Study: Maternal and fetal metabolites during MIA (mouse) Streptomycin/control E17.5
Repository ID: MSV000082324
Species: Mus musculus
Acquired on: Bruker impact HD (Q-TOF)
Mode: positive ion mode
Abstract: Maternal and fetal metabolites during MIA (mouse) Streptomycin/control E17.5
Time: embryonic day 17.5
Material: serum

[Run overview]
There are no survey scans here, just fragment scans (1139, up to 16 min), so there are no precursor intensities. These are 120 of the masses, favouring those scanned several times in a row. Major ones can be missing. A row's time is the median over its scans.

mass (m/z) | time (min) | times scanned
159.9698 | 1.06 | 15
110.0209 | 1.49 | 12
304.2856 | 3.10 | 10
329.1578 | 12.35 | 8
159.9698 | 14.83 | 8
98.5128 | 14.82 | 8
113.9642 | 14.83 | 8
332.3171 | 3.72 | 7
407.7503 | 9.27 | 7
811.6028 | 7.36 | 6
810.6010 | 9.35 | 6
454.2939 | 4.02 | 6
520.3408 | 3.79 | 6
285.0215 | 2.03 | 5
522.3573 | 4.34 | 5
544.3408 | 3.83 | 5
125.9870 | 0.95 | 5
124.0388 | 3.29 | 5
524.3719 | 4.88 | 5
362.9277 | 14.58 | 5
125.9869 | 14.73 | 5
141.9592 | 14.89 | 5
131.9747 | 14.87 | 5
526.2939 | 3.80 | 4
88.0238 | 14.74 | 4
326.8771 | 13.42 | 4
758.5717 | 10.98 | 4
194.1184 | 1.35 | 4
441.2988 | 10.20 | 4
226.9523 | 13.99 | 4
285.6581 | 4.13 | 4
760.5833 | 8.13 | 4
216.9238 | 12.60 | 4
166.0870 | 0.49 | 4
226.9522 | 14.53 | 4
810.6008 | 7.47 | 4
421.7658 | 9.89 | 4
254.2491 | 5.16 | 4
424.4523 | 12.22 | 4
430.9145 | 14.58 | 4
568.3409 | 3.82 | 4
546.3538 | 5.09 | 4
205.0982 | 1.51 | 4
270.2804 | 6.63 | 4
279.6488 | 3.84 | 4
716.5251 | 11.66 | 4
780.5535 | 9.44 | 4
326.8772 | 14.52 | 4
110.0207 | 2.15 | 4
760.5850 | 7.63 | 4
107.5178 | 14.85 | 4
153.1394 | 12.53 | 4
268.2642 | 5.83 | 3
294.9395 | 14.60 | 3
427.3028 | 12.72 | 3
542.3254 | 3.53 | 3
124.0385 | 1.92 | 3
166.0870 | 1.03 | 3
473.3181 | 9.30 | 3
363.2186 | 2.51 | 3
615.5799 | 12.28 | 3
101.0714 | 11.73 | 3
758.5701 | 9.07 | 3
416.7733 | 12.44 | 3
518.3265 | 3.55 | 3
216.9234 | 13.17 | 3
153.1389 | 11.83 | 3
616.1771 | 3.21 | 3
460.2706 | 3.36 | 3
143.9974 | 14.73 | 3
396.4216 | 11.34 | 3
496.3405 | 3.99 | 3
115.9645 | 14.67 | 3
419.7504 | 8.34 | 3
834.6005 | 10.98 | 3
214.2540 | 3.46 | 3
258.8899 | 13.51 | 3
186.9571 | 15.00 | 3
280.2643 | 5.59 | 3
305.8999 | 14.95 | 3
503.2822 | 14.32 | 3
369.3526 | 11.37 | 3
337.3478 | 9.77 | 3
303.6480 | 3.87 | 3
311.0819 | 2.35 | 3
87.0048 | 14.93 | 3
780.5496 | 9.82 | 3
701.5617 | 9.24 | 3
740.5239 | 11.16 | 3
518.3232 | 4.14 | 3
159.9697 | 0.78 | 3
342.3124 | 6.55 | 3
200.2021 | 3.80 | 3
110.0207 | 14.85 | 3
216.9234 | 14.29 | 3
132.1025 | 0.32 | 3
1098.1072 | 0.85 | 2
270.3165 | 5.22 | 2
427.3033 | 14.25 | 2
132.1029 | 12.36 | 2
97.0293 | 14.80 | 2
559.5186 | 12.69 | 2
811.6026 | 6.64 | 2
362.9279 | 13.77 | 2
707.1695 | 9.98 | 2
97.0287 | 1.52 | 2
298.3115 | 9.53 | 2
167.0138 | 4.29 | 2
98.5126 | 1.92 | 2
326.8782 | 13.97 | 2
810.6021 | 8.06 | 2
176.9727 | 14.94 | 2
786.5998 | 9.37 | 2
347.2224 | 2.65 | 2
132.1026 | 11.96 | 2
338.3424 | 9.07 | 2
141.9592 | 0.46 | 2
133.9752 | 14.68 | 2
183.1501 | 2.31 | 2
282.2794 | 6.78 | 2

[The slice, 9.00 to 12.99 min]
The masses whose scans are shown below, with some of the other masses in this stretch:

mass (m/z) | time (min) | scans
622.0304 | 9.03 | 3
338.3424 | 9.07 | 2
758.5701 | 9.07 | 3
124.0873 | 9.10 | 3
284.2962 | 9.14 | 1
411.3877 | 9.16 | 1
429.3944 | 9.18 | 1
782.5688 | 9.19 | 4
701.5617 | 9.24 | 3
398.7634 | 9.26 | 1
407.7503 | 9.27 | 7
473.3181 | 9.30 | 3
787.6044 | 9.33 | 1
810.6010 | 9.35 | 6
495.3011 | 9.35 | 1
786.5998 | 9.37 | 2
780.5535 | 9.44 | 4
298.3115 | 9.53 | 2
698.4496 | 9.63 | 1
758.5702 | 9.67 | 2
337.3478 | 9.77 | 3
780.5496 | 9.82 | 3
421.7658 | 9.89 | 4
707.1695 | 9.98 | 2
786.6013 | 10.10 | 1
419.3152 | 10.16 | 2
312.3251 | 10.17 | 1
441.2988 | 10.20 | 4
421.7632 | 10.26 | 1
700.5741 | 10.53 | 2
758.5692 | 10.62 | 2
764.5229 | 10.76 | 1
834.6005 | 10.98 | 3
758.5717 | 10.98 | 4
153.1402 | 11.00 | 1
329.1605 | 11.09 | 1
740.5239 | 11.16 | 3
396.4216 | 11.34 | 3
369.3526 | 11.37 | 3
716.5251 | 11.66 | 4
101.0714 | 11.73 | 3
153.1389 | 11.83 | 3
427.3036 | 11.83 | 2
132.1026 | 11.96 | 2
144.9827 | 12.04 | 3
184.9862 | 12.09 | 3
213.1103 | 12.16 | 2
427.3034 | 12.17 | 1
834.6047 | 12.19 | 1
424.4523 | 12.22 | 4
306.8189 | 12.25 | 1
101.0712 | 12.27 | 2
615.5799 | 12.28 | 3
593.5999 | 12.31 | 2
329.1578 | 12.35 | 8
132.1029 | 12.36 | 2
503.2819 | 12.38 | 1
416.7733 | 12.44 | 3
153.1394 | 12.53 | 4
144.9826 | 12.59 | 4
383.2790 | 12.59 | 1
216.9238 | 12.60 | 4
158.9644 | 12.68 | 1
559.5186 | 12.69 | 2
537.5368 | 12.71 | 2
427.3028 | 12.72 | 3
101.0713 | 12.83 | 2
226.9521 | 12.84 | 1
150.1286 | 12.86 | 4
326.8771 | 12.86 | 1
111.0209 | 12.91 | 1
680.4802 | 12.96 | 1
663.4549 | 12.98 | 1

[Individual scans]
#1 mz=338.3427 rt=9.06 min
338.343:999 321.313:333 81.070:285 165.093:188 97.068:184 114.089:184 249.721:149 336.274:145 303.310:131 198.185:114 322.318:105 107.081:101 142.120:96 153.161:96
Best ion formula, uncertain: C22H44NO+.

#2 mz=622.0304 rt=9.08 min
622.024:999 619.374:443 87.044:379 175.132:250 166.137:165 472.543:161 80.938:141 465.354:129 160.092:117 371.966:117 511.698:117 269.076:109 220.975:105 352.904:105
No confident formula. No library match.

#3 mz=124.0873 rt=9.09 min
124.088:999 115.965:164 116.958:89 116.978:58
Best ion formula, uncertain: C6H10N3+.

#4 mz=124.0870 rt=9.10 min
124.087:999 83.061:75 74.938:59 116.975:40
Ion formula C6H10N3+; adduct and structure open.

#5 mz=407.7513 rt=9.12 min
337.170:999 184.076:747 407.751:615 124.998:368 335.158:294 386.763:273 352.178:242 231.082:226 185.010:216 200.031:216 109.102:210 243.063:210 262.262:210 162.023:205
No confident formula. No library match.

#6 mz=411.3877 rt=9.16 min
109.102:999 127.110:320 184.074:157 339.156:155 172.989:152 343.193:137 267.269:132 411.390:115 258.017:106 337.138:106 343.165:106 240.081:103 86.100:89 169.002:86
No confident formula. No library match.

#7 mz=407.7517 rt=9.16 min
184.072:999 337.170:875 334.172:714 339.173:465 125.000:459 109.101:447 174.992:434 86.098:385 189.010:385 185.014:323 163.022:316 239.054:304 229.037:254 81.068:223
No confident formula. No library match.

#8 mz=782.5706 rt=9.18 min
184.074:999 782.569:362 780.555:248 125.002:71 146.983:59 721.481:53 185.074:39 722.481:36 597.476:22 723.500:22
Best ion formula, uncertain: C44H81NO8P+. Confidence 0.70.
Assigned peaks: 782.569 C44H81NO8P+ (precursor); 184.074 C5H15NO4P+

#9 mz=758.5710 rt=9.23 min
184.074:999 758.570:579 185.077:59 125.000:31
Tentatively the lipid PC 34:2 (C42H80NO8P, [M+H]+). Confidence 0.54.
Assigned peaks: 758.570 C42H81NO8P+ (precursor); 184.074 C5H15NO4P+

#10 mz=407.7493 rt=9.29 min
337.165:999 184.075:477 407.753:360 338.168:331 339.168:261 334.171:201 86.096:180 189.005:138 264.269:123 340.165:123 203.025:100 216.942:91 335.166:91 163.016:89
No confident formula. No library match.

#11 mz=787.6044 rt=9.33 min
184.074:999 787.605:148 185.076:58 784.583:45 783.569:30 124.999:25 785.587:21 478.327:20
Ion formula C44H85NO8P+; adduct and structure open. Confidence 0.96. Class: Glycerophospholipids. The selected precursor is its M+1 isotope peak.

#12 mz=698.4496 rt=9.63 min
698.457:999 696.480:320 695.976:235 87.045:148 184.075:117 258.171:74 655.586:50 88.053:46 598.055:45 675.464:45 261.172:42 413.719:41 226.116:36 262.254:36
No confident formula. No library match.

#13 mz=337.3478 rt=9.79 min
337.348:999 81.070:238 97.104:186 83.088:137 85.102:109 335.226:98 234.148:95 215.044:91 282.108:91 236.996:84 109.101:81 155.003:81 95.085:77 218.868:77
No confident formula. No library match.

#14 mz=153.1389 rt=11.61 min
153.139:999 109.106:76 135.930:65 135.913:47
Best ion formula, uncertain: C9H17N2+.

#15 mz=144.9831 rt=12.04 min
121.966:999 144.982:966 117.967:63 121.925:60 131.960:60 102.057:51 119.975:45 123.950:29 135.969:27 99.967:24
Likely inorganic or metal-containing ion. Confidence 0.80.

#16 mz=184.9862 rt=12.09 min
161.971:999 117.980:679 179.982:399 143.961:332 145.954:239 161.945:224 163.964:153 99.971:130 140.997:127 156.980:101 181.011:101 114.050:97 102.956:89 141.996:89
Likely inorganic or metal-containing ion. Confidence 0.80.

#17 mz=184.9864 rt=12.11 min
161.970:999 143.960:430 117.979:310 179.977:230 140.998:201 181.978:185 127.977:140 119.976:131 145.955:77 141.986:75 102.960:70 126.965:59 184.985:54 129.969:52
Likely inorganic or metal-containing ion. Confidence 0.80.

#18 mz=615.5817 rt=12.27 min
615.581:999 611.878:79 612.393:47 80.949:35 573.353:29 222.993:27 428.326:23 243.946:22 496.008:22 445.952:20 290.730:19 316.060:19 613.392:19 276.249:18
Ion formula C38H76N2NaO2+; adduct and structure open. This ion alone may not settle the call.

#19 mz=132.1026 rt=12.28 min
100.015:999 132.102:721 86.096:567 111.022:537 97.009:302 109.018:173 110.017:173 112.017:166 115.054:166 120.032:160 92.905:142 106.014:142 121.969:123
C6H14NO2+; most likely C6H13NO2 as [M+H]+. No structure assigned. Some main peaks are unassigned, so the spectrum may be mixed.

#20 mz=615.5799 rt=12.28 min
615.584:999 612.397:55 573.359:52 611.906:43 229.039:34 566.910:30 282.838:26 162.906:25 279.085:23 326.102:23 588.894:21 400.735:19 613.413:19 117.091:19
Ion formula C38H76N2NaO2+; adduct and structure open. This ion alone may not settle the call.

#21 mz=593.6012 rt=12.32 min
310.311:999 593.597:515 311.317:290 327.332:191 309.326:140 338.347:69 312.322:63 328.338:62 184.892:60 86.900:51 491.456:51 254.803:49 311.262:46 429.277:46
Ranked ion formulas (unconfirmed): C38H77N2O2+, score 0.39. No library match.

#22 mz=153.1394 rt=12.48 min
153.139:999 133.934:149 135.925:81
Best ion formula, uncertain: C9H17N2+. This scan alone may not settle the call.

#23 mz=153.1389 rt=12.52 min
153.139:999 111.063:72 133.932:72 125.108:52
Ion formula C9H17N2+; adduct and structure open.

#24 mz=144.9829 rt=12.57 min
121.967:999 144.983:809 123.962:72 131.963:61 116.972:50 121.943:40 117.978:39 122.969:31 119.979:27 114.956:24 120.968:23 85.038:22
Likely inorganic or metal-containing ion. Confidence 0.80.

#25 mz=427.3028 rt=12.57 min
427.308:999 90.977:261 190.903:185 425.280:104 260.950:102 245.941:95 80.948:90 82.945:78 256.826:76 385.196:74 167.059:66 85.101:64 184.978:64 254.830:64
No confident formula. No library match.

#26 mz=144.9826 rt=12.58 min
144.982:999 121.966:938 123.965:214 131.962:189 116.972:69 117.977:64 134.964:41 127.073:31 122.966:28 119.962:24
Likely inorganic or metal-containing ion. Confidence 0.80.

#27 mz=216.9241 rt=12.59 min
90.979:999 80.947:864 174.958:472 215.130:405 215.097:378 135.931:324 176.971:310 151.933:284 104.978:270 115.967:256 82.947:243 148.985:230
Reads as salt cluster ion (C2O2ClF3Na3+). This scan alone may not settle the call. Confidence 0.95.

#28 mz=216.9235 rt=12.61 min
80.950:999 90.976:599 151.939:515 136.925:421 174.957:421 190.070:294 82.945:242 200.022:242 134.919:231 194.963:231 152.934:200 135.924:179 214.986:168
Reads as salt cluster ion (C2O2ClF3Na3+). This scan alone may not settle the call. Confidence 0.95.

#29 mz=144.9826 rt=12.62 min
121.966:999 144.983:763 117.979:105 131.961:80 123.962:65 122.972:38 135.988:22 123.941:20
Likely inorganic or metal-containing ion. Confidence 0.80.

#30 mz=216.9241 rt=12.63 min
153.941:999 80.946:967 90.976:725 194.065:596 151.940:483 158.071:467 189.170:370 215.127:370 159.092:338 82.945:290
Reads as salt cluster ion (C2O2ClF3Na3+). This scan alone may not settle the call. Confidence 0.95.

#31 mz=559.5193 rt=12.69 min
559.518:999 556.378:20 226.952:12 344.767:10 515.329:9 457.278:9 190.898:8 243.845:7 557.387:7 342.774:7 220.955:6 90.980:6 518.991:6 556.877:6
Ion formula C34H68N2NaO2+; adduct and structure open. This ion alone may not settle the call.

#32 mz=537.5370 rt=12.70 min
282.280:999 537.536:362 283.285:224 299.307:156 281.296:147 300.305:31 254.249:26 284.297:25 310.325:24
[M+H]+ of C34H68N2O2; a weak lead is N-[2-(hexadecanoylamino)ethyl]hexadecanamide, CCCCCCCCCCCCCCCC(=O)NCCNC(=O)CCCCCCCCCCCCCCC or something close to it. Confidence 0.50. Class: Fatty Acyls.
Assigned peaks: 537.536 C34H69N2O2+ (precursor); 299.307 C18H39N2O+; 282.280 C18H36NO+; 281.296 C18H37N2+
Possible structures for C34H68N2O2 [M+H]+ (probability): N-[2-(hexadecanoylamino)ethyl]hexadecanamide, CCCCCCCCCCCCCCCC(=O)NCCNC(=O)CCCCCCCCCCCCCCC, p=0.39; not listed, p=0.61

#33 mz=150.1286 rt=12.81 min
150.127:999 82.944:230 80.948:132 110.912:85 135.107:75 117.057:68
Best ion formula, uncertain: C10H16N+. This scan alone may not settle the call.

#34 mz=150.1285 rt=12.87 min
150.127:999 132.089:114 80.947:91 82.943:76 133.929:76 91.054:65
Best ion formula, uncertain: C10H16N+.

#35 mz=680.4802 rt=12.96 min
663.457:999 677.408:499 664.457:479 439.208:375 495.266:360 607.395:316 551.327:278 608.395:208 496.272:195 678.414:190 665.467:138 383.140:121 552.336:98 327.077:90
Likely Tris(2,4-di-tert-butylphenyl)phosphate, CC(C)(C)c1ccc(OP(=O)(Oc2ccc(C(C)(C)C)cc2C(C)(C)C)Oc2ccc(C(C)(C)C)cc2C(C)(C)C)c(C(C)(C)C)c1 or a close isomer (C42H63O4P, [M+NH4]+). Confidence 0.82. Class: Organic phosphoric acids and derivatives.
Assigned peaks: 663.457 C42H64O4P+ (NH3 lost); 607.395 C38H56O4P+ (C4H11N lost); 551.327 C34H48O4P+; 495.266 C30H40O4P+; 383.140 C22H24O4P+; 327.077 C18H16O4P+
Possible structures for C42H63O4P [M+NH4]+ (probability): Tris(2,4-di-tert-butylphenyl)phosphate, CC(C)(C)c1ccc(OP(=O)(Oc2ccc(C(C)(C)C)cc2C(C)(C)C)Oc2ccc(C(C)(C)C)cc2C(C)(C)C)c(C(C)(C)C)c1, p=0.38; not listed, p=0.62

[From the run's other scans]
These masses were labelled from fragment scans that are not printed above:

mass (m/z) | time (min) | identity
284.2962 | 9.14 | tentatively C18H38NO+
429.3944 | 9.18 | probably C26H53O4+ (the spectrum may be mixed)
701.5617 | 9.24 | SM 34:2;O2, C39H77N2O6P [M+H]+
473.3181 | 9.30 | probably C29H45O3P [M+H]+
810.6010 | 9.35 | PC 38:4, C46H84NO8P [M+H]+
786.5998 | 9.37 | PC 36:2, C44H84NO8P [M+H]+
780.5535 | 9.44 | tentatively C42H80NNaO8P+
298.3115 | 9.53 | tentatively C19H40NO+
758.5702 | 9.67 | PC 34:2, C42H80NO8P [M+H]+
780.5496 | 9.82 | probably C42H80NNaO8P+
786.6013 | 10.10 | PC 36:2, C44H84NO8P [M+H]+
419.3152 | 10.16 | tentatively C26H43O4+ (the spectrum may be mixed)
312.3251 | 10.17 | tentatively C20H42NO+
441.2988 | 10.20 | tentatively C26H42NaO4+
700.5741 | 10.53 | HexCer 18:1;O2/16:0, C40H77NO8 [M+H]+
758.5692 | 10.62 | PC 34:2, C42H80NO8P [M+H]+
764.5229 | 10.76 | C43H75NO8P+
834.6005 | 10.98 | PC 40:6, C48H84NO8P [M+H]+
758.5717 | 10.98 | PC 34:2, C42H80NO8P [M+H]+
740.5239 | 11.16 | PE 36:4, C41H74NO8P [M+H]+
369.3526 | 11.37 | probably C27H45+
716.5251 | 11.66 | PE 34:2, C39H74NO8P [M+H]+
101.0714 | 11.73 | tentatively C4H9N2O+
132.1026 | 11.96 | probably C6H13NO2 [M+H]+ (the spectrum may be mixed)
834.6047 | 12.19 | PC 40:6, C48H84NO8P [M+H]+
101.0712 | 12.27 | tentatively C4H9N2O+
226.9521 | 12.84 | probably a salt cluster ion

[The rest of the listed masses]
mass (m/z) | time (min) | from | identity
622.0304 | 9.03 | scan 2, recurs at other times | no label (perhaps background, or a peak's tail)
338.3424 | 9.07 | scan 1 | tentatively C22H44NO+
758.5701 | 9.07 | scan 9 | tentatively PC 34:2, C42H80NO8P [M+H]+
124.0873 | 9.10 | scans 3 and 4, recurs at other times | tentatively C6H10N3+ (perhaps background, or a peak's tail)
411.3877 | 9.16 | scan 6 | no label
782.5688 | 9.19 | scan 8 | tentatively C44H81NO8P+
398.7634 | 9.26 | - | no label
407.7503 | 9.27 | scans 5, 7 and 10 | no label
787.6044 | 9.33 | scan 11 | perhaps an isotope peak of C44H85NO8P+
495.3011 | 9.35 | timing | probably [M+Na]+ of the molecule that gives 473.3181 (C29H45O3P)
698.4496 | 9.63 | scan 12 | no label
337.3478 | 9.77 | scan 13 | no label
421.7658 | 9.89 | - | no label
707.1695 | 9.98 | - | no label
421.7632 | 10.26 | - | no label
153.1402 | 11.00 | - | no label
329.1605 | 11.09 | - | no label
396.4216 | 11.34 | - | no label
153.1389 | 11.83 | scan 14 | tentatively C9H17N2+
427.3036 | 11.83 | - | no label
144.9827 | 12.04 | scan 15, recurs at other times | probably an inorganic or metal-containing ion (perhaps background, or a peak's tail)
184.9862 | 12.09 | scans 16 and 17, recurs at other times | probably an inorganic or metal-containing ion (perhaps background, or a peak's tail)
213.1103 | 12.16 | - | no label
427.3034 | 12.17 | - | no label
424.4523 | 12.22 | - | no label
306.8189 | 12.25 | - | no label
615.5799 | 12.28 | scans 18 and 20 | probably C38H76N2NaO2+
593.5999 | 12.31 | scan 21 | no label
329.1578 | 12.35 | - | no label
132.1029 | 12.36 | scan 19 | probably C6H13NO2 [M+H]+ (the spectrum may be mixed)
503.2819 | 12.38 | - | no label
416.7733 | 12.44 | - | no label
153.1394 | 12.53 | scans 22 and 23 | tentatively C9H17N2+
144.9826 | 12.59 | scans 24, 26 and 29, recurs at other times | probably an inorganic or metal-containing ion (perhaps background, or a peak's tail)
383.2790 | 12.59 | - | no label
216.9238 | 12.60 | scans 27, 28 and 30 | probably a salt cluster ion
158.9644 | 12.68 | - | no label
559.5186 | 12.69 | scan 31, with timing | probably [M+Na]+ of the molecule that gives 537.5368 (tentatively N-[2-(hexadecanoylamino)ethyl]hexadecanamide or an isomer), usually a lab contaminant
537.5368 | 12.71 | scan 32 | tentatively N-[2-(hexadecanoylamino)ethyl]hexadecanamide or an isomer, C34H68N2O2 [M+H]+, usually a lab contaminant
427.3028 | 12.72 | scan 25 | no label
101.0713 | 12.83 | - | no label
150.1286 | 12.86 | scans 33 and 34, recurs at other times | tentatively C10H16N+ (perhaps background, or a peak's tail)
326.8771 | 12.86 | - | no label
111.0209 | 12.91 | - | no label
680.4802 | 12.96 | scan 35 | likely Tris(2,4-di-tert-butylphenyl)phosphate or an isomer, C42H63O4P [M+NH4]+, usually a lab contaminant
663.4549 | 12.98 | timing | probably [M+H]+ of the molecule that gives 680.4802 (likely Tris(2,4-di-tert-butylphenyl)phosphate or an isomer), usually a lab contaminant

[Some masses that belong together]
- At 9.30 min, 2 masses probably come from one molecule, C29H45O3P: 473.3181 [M+H]+ and 495.3011 [M+Na]+.
- At 12.71 min, 2 masses probably come from one molecule, tentatively N-[2-(hexadecanoylamino)ethyl]hexadecanamide or an isomer (C34H68N2O2), usually a lab contaminant: 537.5368 [M+H]+ and 559.5186 [M+Na]+.
- At 12.96 min, 2 masses probably come from one molecule, likely Tris(2,4-di-tert-butylphenyl)phosphate or an isomer (C42H63O4P), usually a lab contaminant: 680.4802 [M+NH4]+ and 663.4549 [M+H]+.